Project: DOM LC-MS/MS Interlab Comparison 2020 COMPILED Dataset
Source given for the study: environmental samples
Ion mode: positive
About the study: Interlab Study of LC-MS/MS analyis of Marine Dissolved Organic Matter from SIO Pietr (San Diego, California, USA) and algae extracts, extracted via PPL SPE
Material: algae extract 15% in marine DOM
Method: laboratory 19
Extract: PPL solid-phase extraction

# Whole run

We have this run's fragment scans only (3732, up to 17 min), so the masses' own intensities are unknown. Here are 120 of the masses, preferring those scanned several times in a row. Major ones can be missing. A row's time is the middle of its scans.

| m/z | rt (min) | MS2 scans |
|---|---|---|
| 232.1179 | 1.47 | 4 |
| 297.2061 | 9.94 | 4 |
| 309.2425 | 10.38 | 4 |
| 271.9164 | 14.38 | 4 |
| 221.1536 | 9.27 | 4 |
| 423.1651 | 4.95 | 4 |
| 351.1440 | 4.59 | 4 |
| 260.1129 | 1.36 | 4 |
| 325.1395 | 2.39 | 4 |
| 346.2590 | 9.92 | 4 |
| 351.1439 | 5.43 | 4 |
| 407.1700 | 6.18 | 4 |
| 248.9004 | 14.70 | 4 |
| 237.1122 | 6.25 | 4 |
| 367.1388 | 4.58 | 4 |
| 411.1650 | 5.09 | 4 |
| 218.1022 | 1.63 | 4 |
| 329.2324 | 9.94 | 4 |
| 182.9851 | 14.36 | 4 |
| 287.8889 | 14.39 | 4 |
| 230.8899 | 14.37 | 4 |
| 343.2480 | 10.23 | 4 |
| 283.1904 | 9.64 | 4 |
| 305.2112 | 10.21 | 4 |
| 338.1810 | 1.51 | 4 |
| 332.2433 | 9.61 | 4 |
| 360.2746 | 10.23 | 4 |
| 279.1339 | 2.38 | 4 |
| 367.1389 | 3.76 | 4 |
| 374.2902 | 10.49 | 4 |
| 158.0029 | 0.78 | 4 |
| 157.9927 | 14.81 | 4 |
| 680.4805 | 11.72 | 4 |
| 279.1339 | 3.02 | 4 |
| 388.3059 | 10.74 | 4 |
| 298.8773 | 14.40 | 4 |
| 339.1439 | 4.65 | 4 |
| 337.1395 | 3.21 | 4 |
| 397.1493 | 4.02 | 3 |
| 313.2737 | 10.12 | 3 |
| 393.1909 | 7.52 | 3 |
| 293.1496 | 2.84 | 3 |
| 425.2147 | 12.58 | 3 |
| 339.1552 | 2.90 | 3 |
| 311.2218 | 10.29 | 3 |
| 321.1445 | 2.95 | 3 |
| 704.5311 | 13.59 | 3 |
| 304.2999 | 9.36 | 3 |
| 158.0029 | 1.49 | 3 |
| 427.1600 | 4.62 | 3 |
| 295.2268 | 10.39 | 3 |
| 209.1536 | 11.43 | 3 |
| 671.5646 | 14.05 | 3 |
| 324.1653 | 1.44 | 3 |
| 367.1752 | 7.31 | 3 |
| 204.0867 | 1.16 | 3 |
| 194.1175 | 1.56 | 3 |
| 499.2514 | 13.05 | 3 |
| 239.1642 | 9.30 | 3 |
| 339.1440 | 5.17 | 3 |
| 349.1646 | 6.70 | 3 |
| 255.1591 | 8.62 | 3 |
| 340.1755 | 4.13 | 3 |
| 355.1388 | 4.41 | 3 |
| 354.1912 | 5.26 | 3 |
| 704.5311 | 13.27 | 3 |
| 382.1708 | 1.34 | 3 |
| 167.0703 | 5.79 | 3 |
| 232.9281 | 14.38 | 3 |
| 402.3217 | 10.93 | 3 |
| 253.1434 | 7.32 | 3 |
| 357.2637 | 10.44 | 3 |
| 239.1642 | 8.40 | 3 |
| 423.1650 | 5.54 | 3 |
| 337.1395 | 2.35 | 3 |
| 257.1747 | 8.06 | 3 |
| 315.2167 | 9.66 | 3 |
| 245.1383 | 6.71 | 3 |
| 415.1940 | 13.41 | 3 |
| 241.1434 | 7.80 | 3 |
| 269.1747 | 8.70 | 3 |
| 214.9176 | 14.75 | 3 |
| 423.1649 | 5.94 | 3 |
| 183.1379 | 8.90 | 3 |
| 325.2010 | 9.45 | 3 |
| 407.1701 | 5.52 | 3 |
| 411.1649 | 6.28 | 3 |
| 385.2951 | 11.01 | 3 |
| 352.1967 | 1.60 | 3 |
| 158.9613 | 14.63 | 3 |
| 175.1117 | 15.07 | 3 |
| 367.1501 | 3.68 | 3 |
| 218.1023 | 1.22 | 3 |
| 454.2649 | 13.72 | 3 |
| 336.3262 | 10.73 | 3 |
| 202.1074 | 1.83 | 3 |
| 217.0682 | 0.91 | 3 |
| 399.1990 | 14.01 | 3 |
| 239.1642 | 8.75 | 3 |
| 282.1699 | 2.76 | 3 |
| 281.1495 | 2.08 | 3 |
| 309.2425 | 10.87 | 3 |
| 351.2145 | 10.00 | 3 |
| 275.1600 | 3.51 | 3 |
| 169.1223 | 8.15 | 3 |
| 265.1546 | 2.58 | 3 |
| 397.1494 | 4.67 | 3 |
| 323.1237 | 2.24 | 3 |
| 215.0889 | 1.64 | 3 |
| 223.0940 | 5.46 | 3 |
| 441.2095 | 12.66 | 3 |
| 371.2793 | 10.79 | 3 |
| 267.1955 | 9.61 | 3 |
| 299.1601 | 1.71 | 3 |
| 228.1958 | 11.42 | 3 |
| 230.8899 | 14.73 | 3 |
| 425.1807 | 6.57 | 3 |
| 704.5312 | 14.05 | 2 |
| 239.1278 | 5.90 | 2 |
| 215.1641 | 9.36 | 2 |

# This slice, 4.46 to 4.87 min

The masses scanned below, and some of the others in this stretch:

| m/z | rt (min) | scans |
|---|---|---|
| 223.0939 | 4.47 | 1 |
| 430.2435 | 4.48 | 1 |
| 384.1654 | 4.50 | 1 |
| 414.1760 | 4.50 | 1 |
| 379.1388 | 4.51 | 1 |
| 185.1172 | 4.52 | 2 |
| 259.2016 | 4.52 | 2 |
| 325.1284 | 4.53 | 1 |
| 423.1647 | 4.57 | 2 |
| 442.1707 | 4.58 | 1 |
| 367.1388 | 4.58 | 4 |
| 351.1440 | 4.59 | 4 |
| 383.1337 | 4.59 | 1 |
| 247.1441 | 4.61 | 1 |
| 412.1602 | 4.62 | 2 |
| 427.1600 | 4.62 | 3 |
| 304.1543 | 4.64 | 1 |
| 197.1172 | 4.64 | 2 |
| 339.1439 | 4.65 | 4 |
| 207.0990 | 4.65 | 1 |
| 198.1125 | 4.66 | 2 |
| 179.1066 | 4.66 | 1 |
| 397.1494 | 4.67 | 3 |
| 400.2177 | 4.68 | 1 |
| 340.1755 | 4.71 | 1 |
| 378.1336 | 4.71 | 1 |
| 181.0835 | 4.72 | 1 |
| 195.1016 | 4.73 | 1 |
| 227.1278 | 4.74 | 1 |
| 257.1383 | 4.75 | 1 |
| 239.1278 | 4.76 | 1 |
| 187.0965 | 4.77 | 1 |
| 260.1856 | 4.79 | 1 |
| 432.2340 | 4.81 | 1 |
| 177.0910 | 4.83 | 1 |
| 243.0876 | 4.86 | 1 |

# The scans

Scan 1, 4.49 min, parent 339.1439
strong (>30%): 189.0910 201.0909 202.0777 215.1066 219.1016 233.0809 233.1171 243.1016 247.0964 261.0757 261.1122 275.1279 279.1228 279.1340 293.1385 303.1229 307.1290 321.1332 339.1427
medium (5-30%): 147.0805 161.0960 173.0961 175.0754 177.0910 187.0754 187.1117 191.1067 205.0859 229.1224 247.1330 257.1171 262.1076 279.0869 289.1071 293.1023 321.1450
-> Likely formula C17H22O7 ([M+H]+, ion C17H23O7+). Estimated probability 0.92.
Assigned peaks:
- 147.0805 C10H11O+
- 161.0960 C11H13O+
- 173.0961 C12H13O+
- 175.0754 C11H11O2+
- 177.0910 C11H13O2+
- 187.0754 C12H11O2+
- 187.1117 C13H15O+
- 189.0910 C12H13O2+
- 191.1067 C12H15O2+
- 201.0909 C13H13O2+
- 205.0859 C12H13O3+
- 215.1066 C14H15O2+
- 219.1016 C13H15O3+
- 229.1224 C15H17O2+
- 233.0809 C13H13O4+
- 233.1171 C14H17O3+
- 243.1016 C15H15O3+
- 247.0964 C14H15O4+ loss of C3H8O3
- 247.1330 C15H19O3+ loss of C2H4O4
- 257.1171 C16H17O3+
- 261.0757 C14H13O5+
- 261.1122 C15H17O4+ loss of C2H6O3
- 275.1279 C16H19O4+ loss of CH2O2 + H2O
- 279.0869 C14H15O6+ loss of C3H8O
- 279.1228 C15H19O5+ loss of C2H4O2
- 289.1071 C16H17O5+
- 293.1023 C15H17O6+ loss of C2H6O
- 293.1385 C16H21O5+ loss of CH2O2
- 303.1229 C17H19O5+ loss of 2 H2O
- 321.1332 C17H21O6+ loss of H2O
- 339.1427 C17H23O7+ precursor

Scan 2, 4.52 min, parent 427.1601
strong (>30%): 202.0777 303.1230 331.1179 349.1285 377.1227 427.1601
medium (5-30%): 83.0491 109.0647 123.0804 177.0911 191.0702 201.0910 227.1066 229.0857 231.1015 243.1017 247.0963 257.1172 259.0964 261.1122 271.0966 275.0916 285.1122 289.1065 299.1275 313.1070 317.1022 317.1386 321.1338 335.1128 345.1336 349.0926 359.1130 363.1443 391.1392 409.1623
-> Ion formula C20H27O10+; adduct and structure open. Estimated probability 0.97.
Assigned peaks:
- 83.0491 C5H7O+
- 109.0647 C7H9O+
- 177.0911 C11H13O2+
- 191.0702 C11H11O3+
- 201.0910 C13H13O2+
- 227.1066 C15H15O2+
- 229.0857 C14H13O3+
- 231.1015 C14H15O3+
- 243.1017 C15H15O3+
- 247.0963 C14H15O4+
- 257.1172 C16H17O3+
- 259.0964 C15H15O4+
- 261.1122 C15H17O4+
- 275.0916 C15H15O5+
- 285.1122 C17H17O4+
- 289.1065 C16H17O5+
- 299.1275 C18H19O4+
- 303.1230 C17H19O5+
- 313.1070 C18H17O5+
- 317.1022 C17H17O6+
- 317.1386 C18H21O5+
- 321.1338 C17H21O6+
- 331.1179 C18H19O6+
- 335.1128 C17H19O7+ loss of C3H8O3
- 345.1336 C19H21O6+
- 349.0926 C17H17O8+
- 349.1285 C18H21O7+ loss of C2H6O3
- 359.1130 C19H19O7+
- 363.1443 C19H23O7+ loss of CH2O2 + H2O
- 377.1227 C19H21O8+
- 391.1392 C20H23O8+ loss of 2 H2O
- 427.1601 C20H27O10+ precursor

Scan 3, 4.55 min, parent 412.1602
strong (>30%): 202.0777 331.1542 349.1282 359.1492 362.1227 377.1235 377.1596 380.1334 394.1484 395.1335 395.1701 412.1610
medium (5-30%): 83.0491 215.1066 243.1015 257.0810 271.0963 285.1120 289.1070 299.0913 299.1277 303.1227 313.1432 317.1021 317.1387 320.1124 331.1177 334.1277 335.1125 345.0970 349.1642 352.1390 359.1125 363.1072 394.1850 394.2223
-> Ion formula probably C19H26NO9+. Estimated probability 0.76.
Assigned peaks:
- 83.0491 C5H7O+
- 215.1066 C14H15O2+
- 243.1015 C15H15O3+
- 271.0963 C16H15O4+
- 285.1120 C17H17O4+
- 289.1070 C16H17O5+
- 299.0913 C17H15O5+
- 299.1277 C18H19O4+
- 303.1227 C17H19O5+
- 317.1021 C17H17O6+
- 317.1387 C18H21O5+ loss of CH5NO4
- 320.1124 C16H18NO6+ loss of C3H8O3
- 331.1177 C18H19O6+
- 334.1277 C17H20NO6+ loss of C2H6O3
- 335.1125 C17H19O7+ loss of C2H7NO2
- 345.0970 C18H17O7+
- 349.1282 C18H21O7+ loss of CH5NO2
- 352.1390 C17H22NO7+ loss of C2H4O2
- 359.1125 C19H19O7+ loss of 2 H2O + NH3
- 362.1227 C18H20NO7+
- 363.1072 C18H19O8+
- 377.1235 C19H21O8+ loss of H2O + NH3
- 380.1334 C18H22NO8+ loss of CH4O
- 394.1484 C19H24NO8+ loss of H2O
- 395.1335 C19H23O9+ loss of NH3
- 412.1610 C19H26NO9+ precursor

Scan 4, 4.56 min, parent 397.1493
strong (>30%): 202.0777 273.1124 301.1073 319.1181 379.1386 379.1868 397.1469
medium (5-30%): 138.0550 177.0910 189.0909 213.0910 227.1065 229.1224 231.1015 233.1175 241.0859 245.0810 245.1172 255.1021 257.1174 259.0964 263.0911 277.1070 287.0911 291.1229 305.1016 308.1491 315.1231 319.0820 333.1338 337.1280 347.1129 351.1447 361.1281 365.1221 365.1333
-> Likely formula C19H24O9 ([M+H]+, ion C19H25O9+). Estimated probability 0.94.
Assigned peaks:
- 177.0910 C11H13O2+
- 189.0909 C12H13O2+
- 213.0910 C14H13O2+
- 227.1065 C15H15O2+
- 229.1224 C15H17O2+
- 231.1015 C14H15O3+
- 233.1175 C14H17O3+
- 245.0810 C14H13O4+
- 245.1172 C15H17O3+
- 255.1021 C16H15O3+
- 257.1174 C16H17O3+
- 259.0964 C15H15O4+
- 263.0911 C14H15O5+
- 273.1124 C16H17O4+
- 277.1070 C15H17O5+
- 287.0911 C16H15O5+
- 291.1229 C16H19O5+
- 301.1073 C17H17O5+
- 305.1016 C16H17O6+ loss of C3H8O3
- 315.1231 C18H19O5+
- 319.0820 C16H15O7+
- 319.1181 C17H19O6+ loss of C2H6O3
- 333.1338 C18H21O6+ loss of CH2O2 + H2O
- 337.1280 C17H21O7+ loss of C2H4O2
- 347.1129 C18H19O7+
- 351.1447 C18H23O7+ loss of CH2O2
- 361.1281 C19H21O7+ loss of 2 H2O
- 365.1221 C18H21O8+ loss of CH4O
- 379.1386 C19H23O8+ loss of H2O
- 397.1469 C19H25O9+ precursor

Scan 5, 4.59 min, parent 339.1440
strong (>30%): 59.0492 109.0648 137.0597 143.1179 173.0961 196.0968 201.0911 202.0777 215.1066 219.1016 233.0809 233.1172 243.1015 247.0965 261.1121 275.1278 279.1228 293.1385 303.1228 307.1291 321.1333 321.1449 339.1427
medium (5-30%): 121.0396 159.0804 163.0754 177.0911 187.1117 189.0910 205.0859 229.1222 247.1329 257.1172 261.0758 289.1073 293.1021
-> Likely formula C17H22O7 ([M+H]+, ion C17H23O7+). Estimated probability 0.93.
Assigned peaks:
- 59.0492 C3H7O+
- 109.0648 C7H9O+
- 137.0597 C8H9O2+
- 159.0804 C11H11O+
- 163.0754 C10H11O2+
- 173.0961 C12H13O+
- 177.0911 C11H13O2+
- 187.1117 C13H15O+
- 189.0910 C12H13O2+
- 201.0911 C13H13O2+
- 205.0859 C12H13O3+
- 215.1066 C14H15O2+
- 219.1016 C13H15O3+
- 229.1222 C15H17O2+
- 233.0809 C13H13O4+
- 233.1172 C14H17O3+
- 243.1015 C15H15O3+
- 247.0965 C14H15O4+ loss of C3H8O3
- 247.1329 C15H19O3+ loss of C2H4O4
- 257.1172 C16H17O3+
- 261.0758 C14H13O5+
- 261.1121 C15H17O4+ loss of C2H6O3
- 275.1278 C16H19O4+ loss of CH2O2 + H2O
- 279.1228 C15H19O5+ loss of C2H4O2
- 289.1073 C16H17O5+
- 293.1021 C15H17O6+ loss of C2H6O
- 293.1385 C16H21O5+ loss of CH2O2
- 303.1228 C17H19O5+ loss of 2 H2O
- 321.1333 C17H21O6+ loss of H2O
- 339.1427 C17H23O7+ precursor

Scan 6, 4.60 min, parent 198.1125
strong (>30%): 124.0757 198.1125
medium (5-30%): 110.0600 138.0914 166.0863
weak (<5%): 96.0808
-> Likely formula C10H15NO3 ([M+H]+, ion C10H16NO3+). Estimated probability 0.73.
Assigned peaks:
- 110.0600 C6H8NO+ loss of C4H8O2
- 124.0757 C7H10NO+ loss of C3H6O2
- 138.0914 C8H12NO+ loss of C2H4O2
- 166.0863 C9H12NO2+ loss of CH4O
- 198.1125 C10H16NO3+ precursor

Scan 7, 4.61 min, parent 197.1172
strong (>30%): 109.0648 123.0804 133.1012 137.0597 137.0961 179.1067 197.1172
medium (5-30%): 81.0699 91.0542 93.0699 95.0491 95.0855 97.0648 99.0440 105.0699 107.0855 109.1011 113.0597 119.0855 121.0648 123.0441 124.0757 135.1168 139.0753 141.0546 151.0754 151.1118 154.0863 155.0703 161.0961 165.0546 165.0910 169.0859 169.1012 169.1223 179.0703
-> Likely formula C11H16O3 ([M+H]+, ion C11H17O3+). Estimated probability 0.75.
Candidates for C11H16O3 [M+H]+, with the chance of each:
- 0.14 Loliolide, CC1(C)CC(O)CC2(C)OC(=O)C=C12
- 0.86 something else
Assigned peaks:
- 81.0699 C6H9+
- 91.0542 C7H7+
- 93.0699 C7H9+
- 95.0491 C6H7O+
- 95.0855 C7H11+
- 97.0648 C6H9O+
- 99.0440 C5H7O2+ loss of C6H10O
- 105.0699 C8H9+ loss of C3H8O3
- 107.0855 C8H11+ loss of C3H6O3
- 109.0648 C7H9O+ loss of C4H8O2
- 109.1011 C8H13+ loss of C3H4O3
- 113.0597 C6H9O2+ loss of C5H8O
- 119.0855 C9H11+ loss of C2H6O3
- 121.0648 C8H9O+ loss of C3H8O2
- 123.0441 C7H7O2+ loss of C4H10O
- 133.1012 C10H13+ loss of CH2O2 + H2O
- 135.1168 C10H15+ loss of CH2O3
- 137.0597 C8H9O2+ loss of C3H8O
- 137.0961 C9H13O+ loss of C2H4O2
- 139.0753 C8H11O2+ loss of C3H6O
- 141.0546 C7H9O3+ loss of C4H8
- 151.0754 C9H11O2+ loss of C2H6O
- 151.1118 C10H15O+ loss of CH2O2
- 155.0703 C8H11O3+ loss of C3H6
- 161.0961 C11H13O+ loss of 2 H2O
- 165.0910 C10H13O2+ loss of CH4O
- 169.0859 C9H13O3+ loss of C2H4
- 169.1223 C10H17O2+ loss of CO
- 179.1067 C11H15O2+ loss of H2O
- 197.1172 C11H17O3+ precursor

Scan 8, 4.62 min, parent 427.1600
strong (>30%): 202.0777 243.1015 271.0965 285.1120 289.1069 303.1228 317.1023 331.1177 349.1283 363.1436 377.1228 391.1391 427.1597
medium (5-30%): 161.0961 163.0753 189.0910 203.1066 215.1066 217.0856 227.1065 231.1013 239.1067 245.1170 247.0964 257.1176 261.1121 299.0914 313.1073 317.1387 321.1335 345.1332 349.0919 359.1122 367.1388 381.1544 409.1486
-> Ion C20H27O10+; neutral C20H26O10, RDBE 8; structure open.
Assigned peaks:
- 161.0961 C11H13O+
- 163.0753 C10H11O2+
- 189.0910 C12H13O2+
- 203.1066 C13H15O2+
- 215.1066 C14H15O2+
- 217.0856 C13H13O3+
- 227.1065 C15H15O2+
- 231.1013 C14H15O3+
- 243.1015 C15H15O3+
- 245.1170 C15H17O3+
- 247.0964 C14H15O4+
- 257.1176 C16H17O3+
- 261.1121 C15H17O4+
- 285.1120 C17H17O4+
- 289.1069 C16H17O5+
- 299.0914 C17H15O5+
- 303.1228 C17H19O5+
- 313.1073 C18H17O5+
- 317.1023 C17H17O6+
- 317.1387 C18H21O5+
- 321.1335 C17H21O6+
- 331.1177 C18H19O6+
- 345.1332 C19H21O6+
- 349.0919 C17H17O8+
- 349.1283 C18H21O7+ loss of C2H6O3
- 359.1122 C19H19O7+
- 363.1436 C19H23O7+ loss of CH2O2 + H2O
- 367.1388 C18H23O8+ loss of C2H4O2
- 377.1228 C19H21O8+
- 381.1544 C19H25O8+ loss of CH2O2
- 391.1391 C20H23O8+ loss of 2 H2O
- 409.1486 C20H25O9+ loss of H2O
- 427.1597 C20H27O10+ precursor

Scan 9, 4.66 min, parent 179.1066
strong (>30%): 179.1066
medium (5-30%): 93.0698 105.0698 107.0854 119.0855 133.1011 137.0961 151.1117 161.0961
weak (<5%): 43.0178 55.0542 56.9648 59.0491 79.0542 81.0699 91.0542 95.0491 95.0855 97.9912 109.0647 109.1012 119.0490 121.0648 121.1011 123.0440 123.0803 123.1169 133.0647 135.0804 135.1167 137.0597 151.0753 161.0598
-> Ion formula C11H15O2+; adduct and structure open. Estimated probability 1.00.
Assigned peaks:
- 43.0178 C2H3O+
- 79.0542 C6H7+
- 81.0699 C6H9+ loss of C5H6O2
- 91.0542 C7H7+ loss of C4H8O2
- 93.0698 C7H9+ loss of C4H6O2
- 95.0491 C6H7O+ loss of C5H8O
- 95.0855 C7H11+ loss of C4H4O2
- 105.0698 C8H9+ loss of C3H6O2
- 107.0854 C8H11+ loss of C3H4O2
- 109.0647 C7H9O+ loss of C4H6O
- 109.1012 C8H13+ loss of C3H2O2
- 119.0490 C8H7O+ loss of C3H8O
- 119.0855 C9H11+ loss of C2H4O2
- 121.0648 C8H9O+ loss of C3H6O
- 123.0440 C7H7O2+ loss of C4H8
- 123.1169 C9H15+ loss of C2O2
- 133.0647 C9H9O+ loss of C2H6O
- 133.1011 C10H13+ loss of CH2O2
- 135.0804 C9H11O+ loss of C2H4O
- 135.1167 C10H15+ loss of CO2
- 137.0597 C8H9O2+ loss of C3H6
- 137.0961 C9H13O+ loss of C2H2O
- 151.0753 C9H11O2+ loss of C2H4
- 151.1117 C10H15O+ loss of CO
- 161.0961 C11H13O+ loss of H2O
- 179.1066 C11H15O2+ precursor

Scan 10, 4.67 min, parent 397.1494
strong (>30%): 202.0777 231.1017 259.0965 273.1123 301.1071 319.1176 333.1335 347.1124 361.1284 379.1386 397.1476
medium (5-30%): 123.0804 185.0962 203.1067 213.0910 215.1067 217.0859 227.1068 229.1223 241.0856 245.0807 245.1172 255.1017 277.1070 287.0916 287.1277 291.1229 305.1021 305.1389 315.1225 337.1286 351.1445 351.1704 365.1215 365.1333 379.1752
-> Likely formula C19H24O9 ([M+H]+, ion C19H25O9+). Estimated probability 0.92.
Assigned peaks:
- 185.0962 C13H13O+
- 203.1067 C13H15O2+
- 213.0910 C14H13O2+
- 215.1067 C14H15O2+
- 217.0859 C13H13O3+
- 227.1068 C15H15O2+
- 229.1223 C15H17O2+
- 231.1017 C14H15O3+
- 245.0807 C14H13O4+
- 245.1172 C15H17O3+
- 255.1017 C16H15O3+
- 259.0965 C15H15O4+
- 273.1123 C16H17O4+
- 277.1070 C15H17O5+
- 287.0916 C16H15O5+
- 287.1277 C17H19O4+
- 291.1229 C16H19O5+
- 301.1071 C17H17O5+
- 305.1021 C16H17O6+ loss of C3H8O3
- 305.1389 C17H21O5+ loss of C2H4O4
- 315.1225 C18H19O5+
- 319.1176 C17H19O6+ loss of C2H6O3
- 333.1335 C18H21O6+ loss of CH2O2 + H2O
- 337.1286 C17H21O7+ loss of C2H4O2
- 347.1124 C18H19O7+
- 351.1445 C18H23O7+ loss of CH2O2
- 361.1284 C19H21O7+ loss of 2 H2O
- 379.1386 C19H23O8+ loss of H2O
- 397.1476 C19H25O9+ precursor

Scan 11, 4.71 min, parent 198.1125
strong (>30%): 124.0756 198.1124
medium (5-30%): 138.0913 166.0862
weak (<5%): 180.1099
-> Likely formula C10H15NO3 ([M+H]+, ion C10H16NO3+). Estimated probability 0.73.
Assigned peaks:
- 124.0756 C7H10NO+ loss of C3H6O2
- 138.0913 C8H12NO+ loss of C2H4O2
- 166.0862 C9H12NO2+ loss of CH4O
- 198.1124 C10H16NO3+ precursor

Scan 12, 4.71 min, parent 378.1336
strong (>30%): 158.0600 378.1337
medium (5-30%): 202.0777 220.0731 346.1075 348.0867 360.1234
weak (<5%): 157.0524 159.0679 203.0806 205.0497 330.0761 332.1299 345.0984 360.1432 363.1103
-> Ion formula C22H20NO5+; adduct and structure open. Estimated probability 0.97.
Assigned peaks:
- 158.0600 C10H8NO+
- 205.0497 C11H9O4+
- 220.0731 C12H12O4+•
- 330.0761 C20H12NO4+
- 346.1075 C21H16NO4+ loss of CH4O
- 348.0867 C20H14NO5+ loss of C2H6
- 360.1234 C22H18NO4+ loss of H2O
- 378.1337 C22H20NO5+ precursor

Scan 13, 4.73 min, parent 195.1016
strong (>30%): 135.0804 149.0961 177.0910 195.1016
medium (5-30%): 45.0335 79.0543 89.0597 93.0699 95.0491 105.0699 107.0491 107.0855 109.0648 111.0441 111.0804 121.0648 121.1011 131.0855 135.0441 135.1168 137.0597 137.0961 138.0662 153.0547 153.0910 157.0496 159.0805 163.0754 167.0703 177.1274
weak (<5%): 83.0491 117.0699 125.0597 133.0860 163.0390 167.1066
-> Ion formula C11H15O3+; adduct and structure open. Estimated probability 1.00.
Assigned peaks:
- 45.0335 C2H5O+
- 79.0543 C6H7+
- 83.0491 C5H7O+
- 93.0699 C7H9+
- 95.0491 C6H7O+
- 105.0699 C8H9+ loss of C3H6O3
- 107.0491 C7H7O+ loss of C4H8O2
- 107.0855 C8H11+ loss of C3H4O3
- 109.0648 C7H9O+ loss of C4H6O2
- 111.0441 C6H7O2+ loss of C5H8O
- 111.0804 C7H11O+ loss of C4H4O2
- 117.0699 C9H9+ loss of C2H6O3
- 121.0648 C8H9O+ loss of C3H6O2
- 125.0597 C7H9O2+ loss of C4H6O
- 131.0855 C10H11+ loss of CH2O2 + H2O
- 135.0441 C8H7O2+ loss of C3H8O
- 135.0804 C9H11O+ loss of C2H4O2
- 137.0597 C8H9O2+ loss of C3H6O
- 137.0961 C9H13O+ loss of C2H2O2
- 149.0961 C10H13O+ loss of CH2O2
- 153.0547 C8H9O3+ loss of C3H6
- 153.0910 C9H13O2+ loss of C2H2O
- 159.0805 C11H11O+ loss of 2 H2O
- 163.0754 C10H11O2+ loss of CH4O
- 167.0703 C9H11O3+ loss of C2H4
- 167.1066 C10H15O2+ loss of CO
- 177.0910 C11H13O2+ loss of H2O
- 195.1016 C11H15O3+ precursor

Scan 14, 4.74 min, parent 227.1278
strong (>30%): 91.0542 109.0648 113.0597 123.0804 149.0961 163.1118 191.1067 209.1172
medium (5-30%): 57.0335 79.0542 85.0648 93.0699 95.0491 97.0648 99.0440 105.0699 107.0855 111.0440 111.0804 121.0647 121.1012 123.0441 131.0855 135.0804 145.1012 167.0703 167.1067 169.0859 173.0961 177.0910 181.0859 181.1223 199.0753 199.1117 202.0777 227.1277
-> Likely formula C12H18O4 ([M+H]+, ion C12H19O4+). Estimated probability 0.95.
Assigned peaks:
- 57.0335 C3H5O+
- 79.0542 C6H7+
- 85.0648 C5H9O+
- 91.0542 C7H7+
- 93.0699 C7H9+
- 95.0491 C6H7O+
- 97.0648 C6H9O+
- 99.0440 C5H7O2+
- 105.0699 C8H9+
- 107.0855 C8H11+
- 109.0648 C7H9O+
- 111.0440 C6H7O2+
- 111.0804 C7H11O+
- 113.0597 C6H9O2+
- 121.0647 C8H9O+
- 123.0441 C7H7O2+
- 131.0855 C10H11+
- 135.0804 C9H11O+ loss of C3H8O3
- 145.1012 C11H13+
- 149.0961 C10H13O+ loss of C2H6O3
- 163.1118 C11H15O+ loss of CH2O2 + H2O
- 167.0703 C9H11O3+ loss of C3H8O
- 167.1067 C10H15O2+ loss of C2H4O2
- 169.0859 C9H13O3+ loss of C3H6O
- 173.0961 C12H13O+ loss of 3 H2O
- 177.0910 C11H13O2+
- 181.0859 C10H13O3+ loss of C2H6O
- 181.1223 C11H17O2+ loss of CH2O2
- 191.1067 C12H15O2+ loss of 2 H2O
- 209.1172 C12H17O3+ loss of H2O
- 227.1277 C12H19O4+ precursor

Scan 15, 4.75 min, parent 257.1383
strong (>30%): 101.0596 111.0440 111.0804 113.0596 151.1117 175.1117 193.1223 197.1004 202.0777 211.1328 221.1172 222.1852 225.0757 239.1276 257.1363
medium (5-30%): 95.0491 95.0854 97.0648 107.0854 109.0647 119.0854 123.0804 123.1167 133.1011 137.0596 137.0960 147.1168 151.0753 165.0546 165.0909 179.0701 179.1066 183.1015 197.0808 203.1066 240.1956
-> Mass differences fit H2O to 239.1276, 2 H2O to 221.1172, CH2O2 + H2O to 193.1223, C6H10O4 to 111.0804. By mass alone: 165.0909 C10H13O2+, 151.1117 C10H15O+, 151.0753 C9H11O2+, 147.1168 C11H15+, 137.0960 C9H13O+, 137.0596 C8H9O2+, 133.1011 C10H13+, 123.1167 C9H15+, 119.0854 C9H11+, 113.0596 C6H9O2+, 111.0804 C7H11O+, 111.0440 C6H7O2+, 109.0647 C7H9O+, 107.0854 C8H11+, 101.0596 C5H9O2+, 97.0648 C6H9O+, 95.0854 C7H11+, 95.0491 C6H7O+. No formula scored well. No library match.

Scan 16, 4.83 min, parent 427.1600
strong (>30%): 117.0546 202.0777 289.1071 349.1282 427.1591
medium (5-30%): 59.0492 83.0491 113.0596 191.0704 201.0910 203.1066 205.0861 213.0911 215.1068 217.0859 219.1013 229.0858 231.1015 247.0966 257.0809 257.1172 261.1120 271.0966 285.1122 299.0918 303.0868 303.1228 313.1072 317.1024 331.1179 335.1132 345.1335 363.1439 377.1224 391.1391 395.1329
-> Ion formula C20H27O10+; adduct and structure open. Estimated probability 0.97.
Assigned peaks:
- 59.0492 C3H7O+
- 83.0491 C5H7O+
- 113.0596 C6H9O2+
- 117.0546 C5H9O3+
- 191.0704 C11H11O3+
- 201.0910 C13H13O2+
- 203.1066 C13H15O2+
- 205.0861 C12H13O3+
- 213.0911 C14H13O2+
- 215.1068 C14H15O2+
- 217.0859 C13H13O3+
- 219.1013 C13H15O3+
- 229.0858 C14H13O3+
- 231.1015 C14H15O3+
- 247.0966 C14H15O4+
- 257.1172 C16H17O3+
- 261.1120 C15H17O4+
- 285.1122 C17H17O4+
- 289.1071 C16H17O5+
- 299.0918 C17H15O5+
- 303.1228 C17H19O5+
- 313.1072 C18H17O5+
- 317.1024 C17H17O6+
- 331.1179 C18H19O6+
- 335.1132 C17H19O7+ loss of C3H8O3
- 345.1335 C19H21O6+
- 349.1282 C18H21O7+ loss of C2H6O3
- 363.1439 C19H23O7+ loss of CH2O2 + H2O
- 377.1224 C19H21O8+
- 391.1391 C20H23O8+ loss of 2 H2O
- 395.1329 C19H23O9+ loss of CH4O
- 427.1591 C20H27O10+ precursor

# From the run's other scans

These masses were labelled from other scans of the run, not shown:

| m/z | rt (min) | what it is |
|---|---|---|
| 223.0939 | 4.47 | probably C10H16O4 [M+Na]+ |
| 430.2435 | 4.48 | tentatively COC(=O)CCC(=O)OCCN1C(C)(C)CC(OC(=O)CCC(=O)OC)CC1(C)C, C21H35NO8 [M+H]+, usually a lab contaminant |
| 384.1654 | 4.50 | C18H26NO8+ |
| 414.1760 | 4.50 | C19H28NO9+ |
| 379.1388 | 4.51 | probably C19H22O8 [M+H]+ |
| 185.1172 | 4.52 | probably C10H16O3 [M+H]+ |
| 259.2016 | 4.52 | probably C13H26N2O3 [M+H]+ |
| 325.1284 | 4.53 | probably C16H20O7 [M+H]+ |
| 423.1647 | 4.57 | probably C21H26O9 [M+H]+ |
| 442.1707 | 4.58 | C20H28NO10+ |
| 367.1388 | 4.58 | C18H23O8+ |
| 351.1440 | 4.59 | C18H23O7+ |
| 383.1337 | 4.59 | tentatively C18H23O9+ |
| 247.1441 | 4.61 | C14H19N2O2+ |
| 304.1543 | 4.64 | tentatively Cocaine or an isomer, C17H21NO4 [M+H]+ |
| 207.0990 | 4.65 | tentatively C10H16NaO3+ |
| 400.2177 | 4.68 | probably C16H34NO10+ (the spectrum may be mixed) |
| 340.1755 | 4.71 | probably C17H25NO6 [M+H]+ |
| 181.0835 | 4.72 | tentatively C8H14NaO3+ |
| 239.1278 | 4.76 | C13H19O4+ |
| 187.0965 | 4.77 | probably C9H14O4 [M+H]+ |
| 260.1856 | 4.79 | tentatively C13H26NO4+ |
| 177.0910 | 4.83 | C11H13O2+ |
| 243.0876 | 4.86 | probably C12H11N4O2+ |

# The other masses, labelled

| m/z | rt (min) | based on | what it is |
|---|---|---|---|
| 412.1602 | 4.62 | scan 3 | tentatively C19H26NO9+ |
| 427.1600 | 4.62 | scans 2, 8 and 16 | C20H27O10+ |
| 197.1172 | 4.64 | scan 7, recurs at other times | probably C11H16O3 [M+H]+ (perhaps background, or a peak's tail) |
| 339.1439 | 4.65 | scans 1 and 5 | probably C17H22O7 [M+H]+ |
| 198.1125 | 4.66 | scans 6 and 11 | probably C10H15NO3 [M+H]+ |
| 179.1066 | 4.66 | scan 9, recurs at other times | C11H15O2+ (perhaps background, or a peak's tail) |
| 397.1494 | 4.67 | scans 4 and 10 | probably C19H24O9 [M+H]+ |
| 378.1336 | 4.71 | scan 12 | C22H20NO5+ |
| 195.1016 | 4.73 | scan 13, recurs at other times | C11H15O3+ (perhaps background, or a peak's tail) |
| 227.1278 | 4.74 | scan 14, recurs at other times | probably C12H18O4 [M+H]+ (perhaps background, or a peak's tail) |
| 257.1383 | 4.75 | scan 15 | unknown |
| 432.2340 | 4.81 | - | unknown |